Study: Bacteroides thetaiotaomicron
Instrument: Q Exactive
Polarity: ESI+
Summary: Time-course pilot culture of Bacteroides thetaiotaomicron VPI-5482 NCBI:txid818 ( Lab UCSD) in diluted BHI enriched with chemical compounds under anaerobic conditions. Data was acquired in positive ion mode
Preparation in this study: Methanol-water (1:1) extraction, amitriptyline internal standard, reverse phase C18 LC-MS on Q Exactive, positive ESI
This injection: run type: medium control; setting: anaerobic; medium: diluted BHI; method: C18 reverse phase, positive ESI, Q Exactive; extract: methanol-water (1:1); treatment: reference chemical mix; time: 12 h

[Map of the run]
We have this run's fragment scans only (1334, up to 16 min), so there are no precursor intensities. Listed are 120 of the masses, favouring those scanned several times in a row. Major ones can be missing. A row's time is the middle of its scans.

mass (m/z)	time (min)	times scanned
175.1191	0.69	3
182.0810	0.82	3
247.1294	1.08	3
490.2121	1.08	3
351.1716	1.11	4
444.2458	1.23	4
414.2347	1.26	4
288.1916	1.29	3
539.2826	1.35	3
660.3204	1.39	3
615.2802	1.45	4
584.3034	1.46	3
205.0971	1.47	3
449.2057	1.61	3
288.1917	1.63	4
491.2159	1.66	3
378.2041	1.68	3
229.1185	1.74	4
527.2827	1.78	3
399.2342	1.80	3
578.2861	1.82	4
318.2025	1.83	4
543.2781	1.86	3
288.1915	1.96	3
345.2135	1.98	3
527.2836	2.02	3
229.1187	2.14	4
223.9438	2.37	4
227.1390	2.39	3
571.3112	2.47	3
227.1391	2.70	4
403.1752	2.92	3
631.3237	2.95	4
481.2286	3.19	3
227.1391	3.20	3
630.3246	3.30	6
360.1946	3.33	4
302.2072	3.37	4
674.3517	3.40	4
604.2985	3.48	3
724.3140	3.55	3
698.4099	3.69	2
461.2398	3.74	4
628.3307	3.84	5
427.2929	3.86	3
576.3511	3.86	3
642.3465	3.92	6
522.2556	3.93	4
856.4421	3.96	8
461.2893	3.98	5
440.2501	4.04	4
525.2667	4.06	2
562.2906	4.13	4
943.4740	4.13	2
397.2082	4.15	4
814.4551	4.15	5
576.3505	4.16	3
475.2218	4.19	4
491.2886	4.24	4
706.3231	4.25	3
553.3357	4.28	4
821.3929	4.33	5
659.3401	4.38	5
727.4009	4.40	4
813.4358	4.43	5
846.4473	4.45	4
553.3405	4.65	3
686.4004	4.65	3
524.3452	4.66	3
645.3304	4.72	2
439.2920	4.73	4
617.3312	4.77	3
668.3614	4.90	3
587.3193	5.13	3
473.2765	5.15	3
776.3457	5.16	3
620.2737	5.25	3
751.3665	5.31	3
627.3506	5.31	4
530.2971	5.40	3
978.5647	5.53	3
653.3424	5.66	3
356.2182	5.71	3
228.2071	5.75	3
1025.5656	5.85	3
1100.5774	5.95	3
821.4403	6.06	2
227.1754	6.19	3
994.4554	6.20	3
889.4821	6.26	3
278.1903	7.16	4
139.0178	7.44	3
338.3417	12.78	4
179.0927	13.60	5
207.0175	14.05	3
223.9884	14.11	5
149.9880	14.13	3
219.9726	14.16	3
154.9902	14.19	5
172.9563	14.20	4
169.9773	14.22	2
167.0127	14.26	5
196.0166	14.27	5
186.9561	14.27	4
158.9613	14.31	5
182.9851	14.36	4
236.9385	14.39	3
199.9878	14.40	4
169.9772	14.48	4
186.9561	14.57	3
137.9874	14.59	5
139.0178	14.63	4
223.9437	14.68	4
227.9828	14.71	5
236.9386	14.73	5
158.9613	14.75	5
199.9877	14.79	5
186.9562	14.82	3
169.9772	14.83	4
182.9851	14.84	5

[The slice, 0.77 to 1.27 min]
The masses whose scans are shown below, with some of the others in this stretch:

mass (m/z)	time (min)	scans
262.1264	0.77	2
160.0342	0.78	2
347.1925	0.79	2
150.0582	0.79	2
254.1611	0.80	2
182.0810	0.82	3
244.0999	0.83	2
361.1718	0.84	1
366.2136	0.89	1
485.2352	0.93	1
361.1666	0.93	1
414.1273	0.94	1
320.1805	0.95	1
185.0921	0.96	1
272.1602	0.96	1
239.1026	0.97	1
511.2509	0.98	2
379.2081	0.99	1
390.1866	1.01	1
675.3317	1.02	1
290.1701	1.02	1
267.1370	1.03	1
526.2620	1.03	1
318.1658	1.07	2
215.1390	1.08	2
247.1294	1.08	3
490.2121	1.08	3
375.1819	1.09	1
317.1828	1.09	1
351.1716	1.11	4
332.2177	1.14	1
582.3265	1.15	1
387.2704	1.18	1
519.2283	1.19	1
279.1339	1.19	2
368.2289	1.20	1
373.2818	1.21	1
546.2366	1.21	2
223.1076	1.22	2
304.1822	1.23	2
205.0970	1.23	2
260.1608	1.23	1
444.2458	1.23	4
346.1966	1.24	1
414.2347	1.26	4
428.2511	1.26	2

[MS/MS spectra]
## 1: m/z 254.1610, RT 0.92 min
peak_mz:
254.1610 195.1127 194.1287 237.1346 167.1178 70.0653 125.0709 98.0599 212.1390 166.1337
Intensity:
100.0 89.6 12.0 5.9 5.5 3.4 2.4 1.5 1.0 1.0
[M+H]+ of C11H19N5O2; a weak lead is Verpacamide A, NC(N)=NCCCC1NC(=O)C2CCCN2C1=O or something close to it. Estimated probability 0.60. Class: Carboxylic acids and derivatives.
Annotated peaks: 254.1610: C11H20N5O2+ (precursor); 237.1346: C11H17N4O2+ (NH3 lost); 195.1127: C10H15N2O2+ (CH5N3 lost); 194.1287: C10H16N3O+ (CH4N2O lost); 167.1178: C9H15N2O+ (C2H5N3O lost)

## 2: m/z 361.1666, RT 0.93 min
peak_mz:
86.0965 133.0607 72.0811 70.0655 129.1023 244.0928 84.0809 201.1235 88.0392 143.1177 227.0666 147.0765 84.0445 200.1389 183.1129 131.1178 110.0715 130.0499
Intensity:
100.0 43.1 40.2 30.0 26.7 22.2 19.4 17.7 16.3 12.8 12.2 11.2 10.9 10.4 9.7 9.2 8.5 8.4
Small ions: 147.0765 C5H11N2O3+, 143.1177 C7H15N2O+, 131.1178 C6H15N2O+, 130.0499 C5H8NO3+, 129.1023 C6H13N2O+, 110.0715 C5H8N3+, 88.0392 C3H6NO2+, 86.0965 C5H12N+, 84.0809 C5H10N+, 84.0445 C4H6NO+, 72.0811 C4H10N+, 70.0655 C4H8N+. Commonly read as 86.0965 (leucine or isoleucine immonium), 84.0809 (lysine or pipecolate immonium), 70.0655 (proline immonium), though other structures fit.

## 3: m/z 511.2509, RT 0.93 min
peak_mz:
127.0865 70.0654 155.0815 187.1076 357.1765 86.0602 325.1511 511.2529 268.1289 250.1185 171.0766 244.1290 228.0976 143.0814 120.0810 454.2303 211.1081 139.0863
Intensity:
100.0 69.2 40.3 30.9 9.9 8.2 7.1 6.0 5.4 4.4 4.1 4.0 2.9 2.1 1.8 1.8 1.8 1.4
[M+H]+ of C22H34N6O8; a weak lead is CC(NC(=O)C1CCCN1C(=O)CNC(=O)C1CC(O)CN1C(=O)C1CCCN1C(=O)CN)C(=O)O or something close to it. Estimated probability 0.65. Class: Polypeptides.
Annotated peaks: 511.2529: C22H35N6O8+ (precursor); 357.1765: C15H25N4O6+ (C7H10N2O2 lost); 325.1511: C14H21N4O5+ (C8H14N2O3 lost); 268.1289: C12H18N3O4+; 250.1185: C12H16N3O3+; 187.1076: C8H15N2O3+; 171.0766: C7H11N2O3+; 155.0815: C7H11N2O2+; 127.0865: C6H11N2O+; 86.0602: C4H8NO+; 70.0654: C4H8N+

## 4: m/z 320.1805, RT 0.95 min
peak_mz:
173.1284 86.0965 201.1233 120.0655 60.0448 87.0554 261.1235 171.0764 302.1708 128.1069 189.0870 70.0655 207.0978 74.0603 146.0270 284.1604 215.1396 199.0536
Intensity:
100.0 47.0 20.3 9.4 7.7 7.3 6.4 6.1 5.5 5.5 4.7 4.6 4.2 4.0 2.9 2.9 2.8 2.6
C13H26N3O6+; most likely C13H25N3O6 as [M+H]+. No structure assigned. Estimated probability 0.98. Class: Polypeptides.
Annotated peaks: 302.1708: C13H24N3O5+ (H2O lost); 207.0978: C7H15N2O5+ (C6H11NO lost); 201.1233: C9H17N2O3+ (C4H9NO3 lost); 189.0870: C7H13N2O4+ (C6H13NO2 lost); 173.1284: C8H17N2O2+ (C5H9NO4 lost); 171.0764: C7H11N2O3+ (C6H15NO3 lost); 128.1069: C7H14NO+ (C6H12N2O5 lost); 120.0655: C4H10NO3+; 87.0554: C3H7N2O+; 86.0965: C5H12N+; 74.0603: C3H8NO+; 70.0655: C4H8N+; 60.0448: C2H6NO+

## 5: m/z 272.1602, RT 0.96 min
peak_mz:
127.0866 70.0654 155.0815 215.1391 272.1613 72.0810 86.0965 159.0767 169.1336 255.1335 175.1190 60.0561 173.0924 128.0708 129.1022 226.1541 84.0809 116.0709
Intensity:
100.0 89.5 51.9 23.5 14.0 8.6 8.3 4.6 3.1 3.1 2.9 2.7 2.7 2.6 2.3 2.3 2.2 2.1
[M+H]+ of C12H21N3O4; a weak lead is Gly-Pro-Val, CC(C)C(NC(=O)C1CCCN1C(=O)CN)C(=O)O or something close to it. Estimated probability 0.68. Class: Polypeptides.
Annotated peaks: 272.1613: C12H22N3O4+ (precursor); 215.1391: C10H19N2O3+ (C2H3NO lost); 159.0767: C6H11N2O3+ (C6H11NO lost); 155.0815: C7H11N2O2+ (C5H11NO2 lost); 127.0866: C6H11N2O+ (C6H11NO3 lost); 86.0965: C5H12N+ (C7H10N2O4 lost); 72.0810: C4H10N+; 70.0654: C4H8N+

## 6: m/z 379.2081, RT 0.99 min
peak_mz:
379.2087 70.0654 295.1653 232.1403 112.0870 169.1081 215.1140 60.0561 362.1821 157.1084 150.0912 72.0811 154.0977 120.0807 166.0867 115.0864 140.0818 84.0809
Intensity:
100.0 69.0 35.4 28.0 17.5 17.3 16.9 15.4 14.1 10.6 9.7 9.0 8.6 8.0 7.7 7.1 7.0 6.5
[M+H]+ of C17H26N6O4; probably Arg-Gly-Phe, NC(N)=NCCCC(N)C(=O)NCC(=O)NC(Cc1ccccc1)C(=O)O or a near isomer. Estimated probability 0.72. Class: Polypeptides.
Annotated peaks: 379.2087: C17H27N6O4+ (precursor); 362.1821: C17H24N5O4+ (NH3 lost); 232.1403: C8H18N5O3+ (C9H9NO lost); 215.1140: C8H15N4O3+ (C9H12N2O lost); 169.1081: C7H13N4O+; 166.0867: C9H12NO2+; 157.1084: C6H13N4O+; 154.0977: C7H12N3O+; 150.0912: C9H12NO+; 140.0818: C6H10N3O+; 120.0807: C8H10N+; 115.0864: C5H11N2O+; 112.0870: C5H10N3+; 84.0809: C5H10N+; 72.0811: C4H10N+; 70.0654: C4H8N+

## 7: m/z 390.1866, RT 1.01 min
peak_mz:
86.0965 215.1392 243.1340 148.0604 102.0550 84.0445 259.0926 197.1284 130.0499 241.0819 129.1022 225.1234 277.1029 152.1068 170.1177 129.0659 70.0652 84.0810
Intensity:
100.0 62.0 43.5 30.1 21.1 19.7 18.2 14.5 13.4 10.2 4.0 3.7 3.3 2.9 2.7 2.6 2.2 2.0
[M+H]+ of C16H27N3O8; a weak lead is Leu-Glu-Glu, CC(C)CC(N)C(=O)NC(CCC(=O)O)C(=O)NC(CCC(=O)O)C(=O)O or something close to it. Estimated probability 0.52. Class: Polypeptides.
Annotated peaks: 259.0926: C10H15N2O6+ (C6H13NO2 lost); 243.1340: C11H19N2O4+ (C5H9NO4 lost); 241.0819: C10H13N2O5+ (C6H15NO3 lost); 215.1392: C10H19N2O3+ (C6H9NO5 lost); 197.1284: C10H17N2O2+ (C6H11NO6 lost); 148.0604: C5H10NO4+; 130.0499: C5H8NO3+; 102.0550: C4H8NO2+; 86.0965: C5H12N+; 84.0445: C4H6NO+
Candidates for C16H27N3O8 [M+H]+, with the chance of each: 40% Leu-Glu-Glu, CC(C)CC(N)C(=O)NC(CCC(=O)O)C(=O)NC(CCC(=O)O)C(=O)O; 6% Ile-Glu-Glu, CCC(C)C(N)C(=O)NC(CCC(=O)O)C(=O)NC(CCC(=O)O)C(=O)O; 54% other

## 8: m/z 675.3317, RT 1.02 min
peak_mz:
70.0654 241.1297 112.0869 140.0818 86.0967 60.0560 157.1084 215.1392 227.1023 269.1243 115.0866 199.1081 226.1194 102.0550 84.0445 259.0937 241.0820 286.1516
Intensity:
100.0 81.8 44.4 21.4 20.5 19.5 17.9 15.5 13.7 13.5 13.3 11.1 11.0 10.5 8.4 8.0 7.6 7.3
[M+H]+ of C27H46N8O12; a weak lead is CC(C)CC(NC(=O)C(CCC(=O)O)NC(=O)C(N)CCCN=C(N)N)C(=O)NC(CCC(=O)O)C(=O)NC(CCC(=O)O)C(=O)O or something close to it. Estimated probability 0.50. Class: Polypeptides.
Annotated peaks: 286.1516: C11H20N5O4+; 269.1243: C11H17N4O4+; 259.0937: C11H11N6O2+; 241.1297: C10H17N4O3+; 241.0820: C10H13N2O5+; 227.1023: C10H15N2O4+; 226.1194: C10H16N3O3+; 215.1392: C10H19N2O3+; 199.1081: C9H15N2O3+; 157.1084: C6H13N4O+; 140.0818: C6H10N3O+; 115.0866: C5H11N2O+; 112.0869: C5H10N3+; 102.0550: C4H8NO2+; 86.0967: C5H12N+; 84.0445: C4H6NO+; 70.0654: C4H8N+

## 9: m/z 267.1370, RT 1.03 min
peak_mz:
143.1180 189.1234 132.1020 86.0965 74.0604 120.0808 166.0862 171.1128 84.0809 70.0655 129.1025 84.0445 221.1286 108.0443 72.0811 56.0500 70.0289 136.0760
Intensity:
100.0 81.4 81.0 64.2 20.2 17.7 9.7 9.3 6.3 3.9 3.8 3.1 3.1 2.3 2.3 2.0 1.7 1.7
Candidate ion formulas, none certain: C10H23N2O4S+, score 0.88. The first would be C10H22N2O4S as [M+H]+. Under C10H23N2O4S+: assigned ions: 189.1234 C8H17N2O3+, 171.1128 C8H15N2O2+, 166.0862 C9H12NO2+, 143.1180 C7H15N2O+, 132.1020 C6H14NO2+, 120.0808 C8H10N+, 86.0965 C5H12N+, 84.0809 C5H10N+, 74.0604 C3H8NO+.

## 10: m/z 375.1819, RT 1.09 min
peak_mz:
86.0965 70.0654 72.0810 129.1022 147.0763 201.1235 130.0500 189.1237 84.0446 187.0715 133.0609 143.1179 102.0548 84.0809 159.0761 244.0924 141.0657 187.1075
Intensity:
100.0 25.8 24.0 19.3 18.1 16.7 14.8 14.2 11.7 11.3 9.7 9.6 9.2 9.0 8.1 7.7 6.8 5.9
Small ions: 159.0761 C6H11N2O3+, 147.0763 C5H11N2O3+, 143.1179 C7H15N2O+, 141.0657 C6H9N2O2+, 130.0500 C5H8NO3+, 129.1022 C6H13N2O+, 102.0548 C4H8NO2+, 86.0965 C5H12N+, 84.0809 C5H10N+, 84.0446 C4H6NO+, 72.0810 C4H10N+, 70.0654 C4H8N+. Commonly read as 86.0965 (leucine or isoleucine immonium), 70.0654 (proline immonium), though other structures fit.

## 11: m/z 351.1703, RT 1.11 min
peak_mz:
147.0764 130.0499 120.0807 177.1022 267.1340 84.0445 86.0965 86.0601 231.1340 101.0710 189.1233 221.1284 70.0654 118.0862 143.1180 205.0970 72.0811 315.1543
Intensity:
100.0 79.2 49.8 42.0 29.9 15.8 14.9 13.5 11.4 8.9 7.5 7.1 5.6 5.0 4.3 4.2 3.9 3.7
Candidate ion formulas, none certain: C21H23N2O3+, score 0.55. The first would be C21H22N2O3 as [M+H]+. Under C21H23N2O3+: fragment formulas: 221.1284 C12H17N2O2+, 205.0970 C11H13N2O2+, 177.1022 C10H13N2O+, 147.0764 C5H11N2O3+, 143.1180 C7H15N2O+, 130.0499 C5H8NO3+, 120.0807 C8H10N+, 118.0862 C5H12NO2+, 101.0710 C4H9N2O+, 86.0965 C5H12N+, 86.0601 C4H8NO+, 84.0445 C4H6NO+, 70.0654 C4H8N+.

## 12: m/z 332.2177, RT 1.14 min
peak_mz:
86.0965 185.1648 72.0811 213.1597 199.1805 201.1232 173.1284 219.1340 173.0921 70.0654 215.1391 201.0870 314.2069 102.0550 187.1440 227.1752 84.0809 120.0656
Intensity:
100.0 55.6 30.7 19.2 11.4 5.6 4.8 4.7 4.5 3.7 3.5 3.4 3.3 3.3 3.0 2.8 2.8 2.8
C15H30N3O5+; most likely C15H29N3O5 as [M+H]+. No structure assigned. Estimated probability 0.98. Class: Polypeptides.
Annotated peaks: 219.1340: C9H19N2O4+ (C6H11NO lost); 213.1597: C11H21N2O2+ (C4H9NO3 lost); 201.1232: C9H17N2O3+ (C6H13NO2 lost); 199.1805: C11H23N2O+ (C4H7NO4 lost); 185.1648: C10H21N2O+ (C5H9NO4 lost); 173.1284: C8H17N2O2+ (C7H13NO3 lost); 173.0921: C7H13N2O3+ (C8H17NO2 lost); 86.0965: C5H12N+; 72.0811: C4H10N+
Candidates for C15H29N3O5 [M+H]+, with the chance of each: 9% Ile-Ile-Ser, CCC(C)C(N)C(=O)NC(C(=O)NC(CO)C(=O)O)C(C)CC; 8% Ile-Leu-Ser, CCC(C)C(N)C(=O)NC(CC(C)C)C(=O)NC(CO)C(=O)O; 7% Leu-Ile-Ser, CCC(C)C(NC(=O)C(N)CC(C)C)C(=O)NC(CO)C(=O)O; 5% Leu-Leu-Ser, CC(C)CC(N)C(=O)NC(CC(C)C)C(=O)NC(CO)C(=O)O; 71% other

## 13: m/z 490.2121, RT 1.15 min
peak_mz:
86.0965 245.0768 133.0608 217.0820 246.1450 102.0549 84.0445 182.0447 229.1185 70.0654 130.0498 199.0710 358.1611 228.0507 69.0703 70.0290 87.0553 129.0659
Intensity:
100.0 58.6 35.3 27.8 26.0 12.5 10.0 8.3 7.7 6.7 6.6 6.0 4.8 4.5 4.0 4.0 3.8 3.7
Probably not a sample metabolite as such: magnesium adduct ion, MgC18H34N4O10+. Estimated probability 0.54.

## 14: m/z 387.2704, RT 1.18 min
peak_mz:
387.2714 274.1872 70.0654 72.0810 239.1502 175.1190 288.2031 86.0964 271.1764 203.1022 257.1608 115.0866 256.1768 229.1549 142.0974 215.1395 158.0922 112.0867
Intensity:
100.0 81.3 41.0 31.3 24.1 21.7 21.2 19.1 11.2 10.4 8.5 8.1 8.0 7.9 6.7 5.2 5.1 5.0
C17H35N6O4+; most likely C17H34N6O4 as [M+H]+. No structure assigned. Estimated probability 0.98.
Annotated peaks: 387.2714: C17H35N6O4+ (precursor); 288.2031: C12H26N5O3+ (C5H9NO lost); 274.1872: C11H24N5O3+ (C6H11NO lost); 271.1764: C12H23N4O3+ (C5H12N2O lost); 257.1608: C11H21N4O3+ (C6H14N2O lost); 256.1768: C11H22N5O2+ (C6H13NO2 lost); 239.1502: C11H19N4O2+ (C6H16N2O2 lost); 229.1549: C11H21N2O3+ (C6H14N4O lost); 215.1395: C10H19N2O3+ (C7H16N4O lost); 203.1022: C8H15N2O4+ (C9H20N4 lost); 175.1190: C6H15N4O2+; 158.0922: C6H12N3O2+; 142.0974: C6H12N3O+; 115.0866: C5H11N2O+; 112.0867: C5H10N3+; 86.0964: C5H12N+; 72.0810: C4H10N+; 70.0654: C4H8N+
Candidates for C17H34N6O4 [M+H]+, with the chance of each: 10% Val-Arg-Ile, CCC(C)C(NC(=O)C(CCCN=C(N)N)NC(=O)C(N)C(C)C)C(=O)O; 9% Val-Arg-Leu, CC(C)CC(NC(=O)C(CCCN=C(N)N)NC(=O)C(N)C(C)C)C(=O)O; 81% other

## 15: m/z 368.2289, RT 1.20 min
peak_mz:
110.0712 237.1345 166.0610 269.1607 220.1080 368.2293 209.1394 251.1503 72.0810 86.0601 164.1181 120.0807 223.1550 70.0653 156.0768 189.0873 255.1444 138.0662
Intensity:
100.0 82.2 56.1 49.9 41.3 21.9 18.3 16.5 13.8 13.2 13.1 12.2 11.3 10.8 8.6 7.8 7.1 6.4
[M+H]+ of C17H29N5O4; a weak lead is CC(C)CC(NC(=O)C(Cc1cnc[nH]1)NC(=O)C(N)C(C)C)C(=O)O or something close to it. Estimated probability 0.52. Class: Polypeptides.
Annotated peaks: 368.2293: C17H30N5O4+ (precursor); 269.1607: C12H21N4O3+ (C5H9NO lost); 255.1444: C11H19N4O3+ (C6H11NO lost); 251.1503: C12H19N4O2+ (C5H11NO2 lost); 237.1345: C11H17N4O2+ (C6H13NO2 lost); 223.1550: C11H19N4O+ (C6H11NO3 lost); 220.1080: C11H14N3O2+ (C6H16N2O2 lost); 209.1394: C10H17N4O+ (C7H13NO3 lost); 189.0873: C7H13N2O4+ (C10H17N3 lost); 166.0610: C7H8N3O2+; 164.1181: C9H14N3+; 156.0768: C6H10N3O2+; 138.0662: C6H8N3O+; 120.0807: C8H10N+; 110.0712: C5H8N3+; 86.0601: C4H8NO+; 72.0810: C4H10N+; 70.0653: C4H8N+
Candidates for C17H29N5O4 [M+H]+, with the chance of each: 12% CCC(C)C(NC(=O)C(Cc1cnc[nH]1)NC(=O)C(N)C(C)C)C(=O)O; 12% CC(C)CC(NC(=O)C(Cc1cnc[nH]1)NC(=O)C(N)C(C)C)C(=O)O; 76% other

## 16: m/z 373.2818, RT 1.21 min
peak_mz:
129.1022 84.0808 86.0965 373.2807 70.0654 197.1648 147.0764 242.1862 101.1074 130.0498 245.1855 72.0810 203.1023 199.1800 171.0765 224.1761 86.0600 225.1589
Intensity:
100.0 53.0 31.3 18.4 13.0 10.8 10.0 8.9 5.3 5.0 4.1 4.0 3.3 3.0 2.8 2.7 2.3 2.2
[M+H]+ of C18H36N4O4; a weak lead is Lys-Ile-Leu, CCC(C)C(NC(=O)C(N)CCCCN)C(=O)NC(CC(C)C)C(=O)O or something close to it. Estimated probability 0.52.
Annotated peaks: 373.2807: C18H37N4O4+ (precursor); 245.1855: C12H25N2O3+ (C6H12N2O lost); 242.1862: C12H24N3O2+ (C6H13NO2 lost); 197.1648: C11H21N2O+ (C7H16N2O3 lost); 147.0764: C5H11N2O3+; 130.0498: C5H8NO3+; 129.1022: C6H13N2O+; 101.1074: C5H13N2+; 86.0965: C5H12N+; 84.0808: C5H10N+; 70.0654: C4H8N+

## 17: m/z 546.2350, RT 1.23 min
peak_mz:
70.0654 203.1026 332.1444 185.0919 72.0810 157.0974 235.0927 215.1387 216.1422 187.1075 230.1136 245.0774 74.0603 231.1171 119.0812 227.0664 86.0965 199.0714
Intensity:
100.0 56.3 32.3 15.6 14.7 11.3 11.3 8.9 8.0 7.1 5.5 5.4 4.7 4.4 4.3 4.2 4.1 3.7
Small ions: 157.0974 C7H13N2O2+, 72.0810 C4H10N+, 70.0654 C4H8N+. Commonly read as 70.0654 (proline immonium), though other structures fit. Candidate ion formulas, none certain: C29H32N5O6+, score 0.12.

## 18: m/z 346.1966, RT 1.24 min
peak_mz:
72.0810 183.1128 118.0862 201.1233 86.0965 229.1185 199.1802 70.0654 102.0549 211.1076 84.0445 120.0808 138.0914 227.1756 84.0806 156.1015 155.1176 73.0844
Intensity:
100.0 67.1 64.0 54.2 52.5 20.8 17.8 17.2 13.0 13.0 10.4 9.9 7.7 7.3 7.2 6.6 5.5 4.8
[M+H]+ of C15H27N3O6; a weak lead is Glu-Val-Val, CC(C)C(NC(=O)C(NC(=O)C(N)CCC(=O)O)C(C)C)C(=O)O or something close to it. Estimated probability 0.58. Class: Polypeptides.
Annotated peaks: 229.1185: C10H17N2O4+ (C5H11NO2 lost); 227.1756: C12H23N2O2+ (C3H5NO4 lost); 211.1076: C10H15N2O3+ (C5H13NO3 lost); 201.1233: C9H17N2O3+ (C6H11NO3 lost); 199.1802: C11H23N2O+ (C4H5NO5 lost); 183.1128: C9H15N2O2+ (C6H13NO4 lost); 156.1015: C8H14NO2+ (C7H14N2O4 lost); 155.1176: C8H15N2O+ (C7H13NO5 lost); 138.0914: C8H12NO+; 120.0808: C8H10N+; 118.0862: C5H12NO2+; 102.0549: C4H8NO2+; 86.0965: C5H12N+; 84.0806: C5H10N+; 84.0445: C4H6NO+; 72.0810: C4H10N+; 70.0654: C4H8N+

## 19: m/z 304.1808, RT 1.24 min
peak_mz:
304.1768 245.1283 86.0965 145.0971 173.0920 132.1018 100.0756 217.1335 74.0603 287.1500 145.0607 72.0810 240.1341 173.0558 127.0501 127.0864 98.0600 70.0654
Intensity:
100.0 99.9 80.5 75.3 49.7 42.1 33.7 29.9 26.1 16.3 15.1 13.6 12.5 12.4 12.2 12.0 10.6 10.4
Small ions: 145.0971 C6H13N2O2+, 127.0864 C6H11N2O+, 127.0501 C5H7N2O2+, 100.0756 C5H10NO+, 98.0600 C5H8NO+, 86.0965 C5H12N+, 74.0603 C3H8NO+, 72.0810 C4H10N+, 70.0654 C4H8N+. Commonly read as 86.0965 (leucine or isoleucine immonium), though other structures fit.

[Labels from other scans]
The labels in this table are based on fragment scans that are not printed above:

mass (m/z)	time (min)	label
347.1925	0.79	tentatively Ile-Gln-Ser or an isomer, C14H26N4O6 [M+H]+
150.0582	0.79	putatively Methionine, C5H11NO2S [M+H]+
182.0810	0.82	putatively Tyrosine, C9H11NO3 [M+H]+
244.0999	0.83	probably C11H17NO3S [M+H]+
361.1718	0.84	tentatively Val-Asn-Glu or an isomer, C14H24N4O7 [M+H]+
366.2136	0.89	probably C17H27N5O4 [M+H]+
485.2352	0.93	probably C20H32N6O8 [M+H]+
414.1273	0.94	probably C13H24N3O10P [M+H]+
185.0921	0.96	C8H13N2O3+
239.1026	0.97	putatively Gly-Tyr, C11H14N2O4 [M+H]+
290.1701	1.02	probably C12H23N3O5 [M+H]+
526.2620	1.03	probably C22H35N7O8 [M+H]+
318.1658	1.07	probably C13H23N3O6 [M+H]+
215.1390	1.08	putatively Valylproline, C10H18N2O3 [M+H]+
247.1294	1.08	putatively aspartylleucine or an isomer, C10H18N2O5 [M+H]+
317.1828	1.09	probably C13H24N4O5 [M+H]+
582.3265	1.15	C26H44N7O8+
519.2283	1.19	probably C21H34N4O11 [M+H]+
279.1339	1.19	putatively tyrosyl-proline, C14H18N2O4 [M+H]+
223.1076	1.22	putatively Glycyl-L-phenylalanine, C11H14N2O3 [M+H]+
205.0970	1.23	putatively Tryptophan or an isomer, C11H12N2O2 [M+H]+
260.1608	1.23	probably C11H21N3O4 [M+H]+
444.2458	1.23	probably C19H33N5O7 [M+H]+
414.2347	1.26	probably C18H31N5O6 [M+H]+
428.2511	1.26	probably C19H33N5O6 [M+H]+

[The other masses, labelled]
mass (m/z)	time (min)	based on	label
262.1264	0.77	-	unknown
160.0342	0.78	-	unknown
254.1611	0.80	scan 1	tentatively Verpacamide A or an isomer, C11H19N5O2 [M+H]+
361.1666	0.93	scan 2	unknown
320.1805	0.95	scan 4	probably C13H25N3O6 [M+H]+
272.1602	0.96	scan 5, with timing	tentatively Gly-Pro-Val or an isomer, C12H21N3O4 [M+H]+, though it may just be [M+H-H2O]+ of the molecule that gives 290.1701 (C12H23N3O5)
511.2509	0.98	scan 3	tentatively CC(NC(=O)C1CCCN1C(=O)CNC(=O)C1CC(O)CN1C(=O)C1CCCN1C(=O)CN)C(=O)O or an isomer, C22H34N6O8 [M+H]+
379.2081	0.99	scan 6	likely Arg-Gly-Phe or an isomer, C17H26N6O4 [M+H]+
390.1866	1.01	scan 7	tentatively Leu-Glu-Glu or an isomer, C16H27N3O8 [M+H]+
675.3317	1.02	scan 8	tentatively CC(C)CC(NC(=O)C(CCC(=O)O)NC(=O)C(N)CCCN=C(N)N)C(=O)NC(CCC(=O)O)C(=O)NC(CCC(=O)O)C(=O)O or an isomer, C27H46N8O12 [M+H]+
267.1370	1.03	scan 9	unknown
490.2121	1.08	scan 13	probably a magnesium adduct ion
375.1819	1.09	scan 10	unknown
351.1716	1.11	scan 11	unknown
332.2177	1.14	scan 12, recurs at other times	probably C15H29N3O5 [M+H]+ (perhaps background, or a peak's tail)
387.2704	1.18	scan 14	probably C17H34N6O4 [M+H]+
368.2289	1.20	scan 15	tentatively CC(C)CC(NC(=O)C(Cc1cnc[nH]1)NC(=O)C(N)C(C)C)C(=O)O or an isomer, C17H29N5O4 [M+H]+
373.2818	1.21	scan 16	tentatively Lys-Ile-Leu or an isomer, C18H36N4O4 [M+H]+
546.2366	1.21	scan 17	unknown
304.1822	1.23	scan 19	unknown
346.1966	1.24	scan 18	tentatively Glu-Val-Val or an isomer, C15H27N3O6 [M+H]+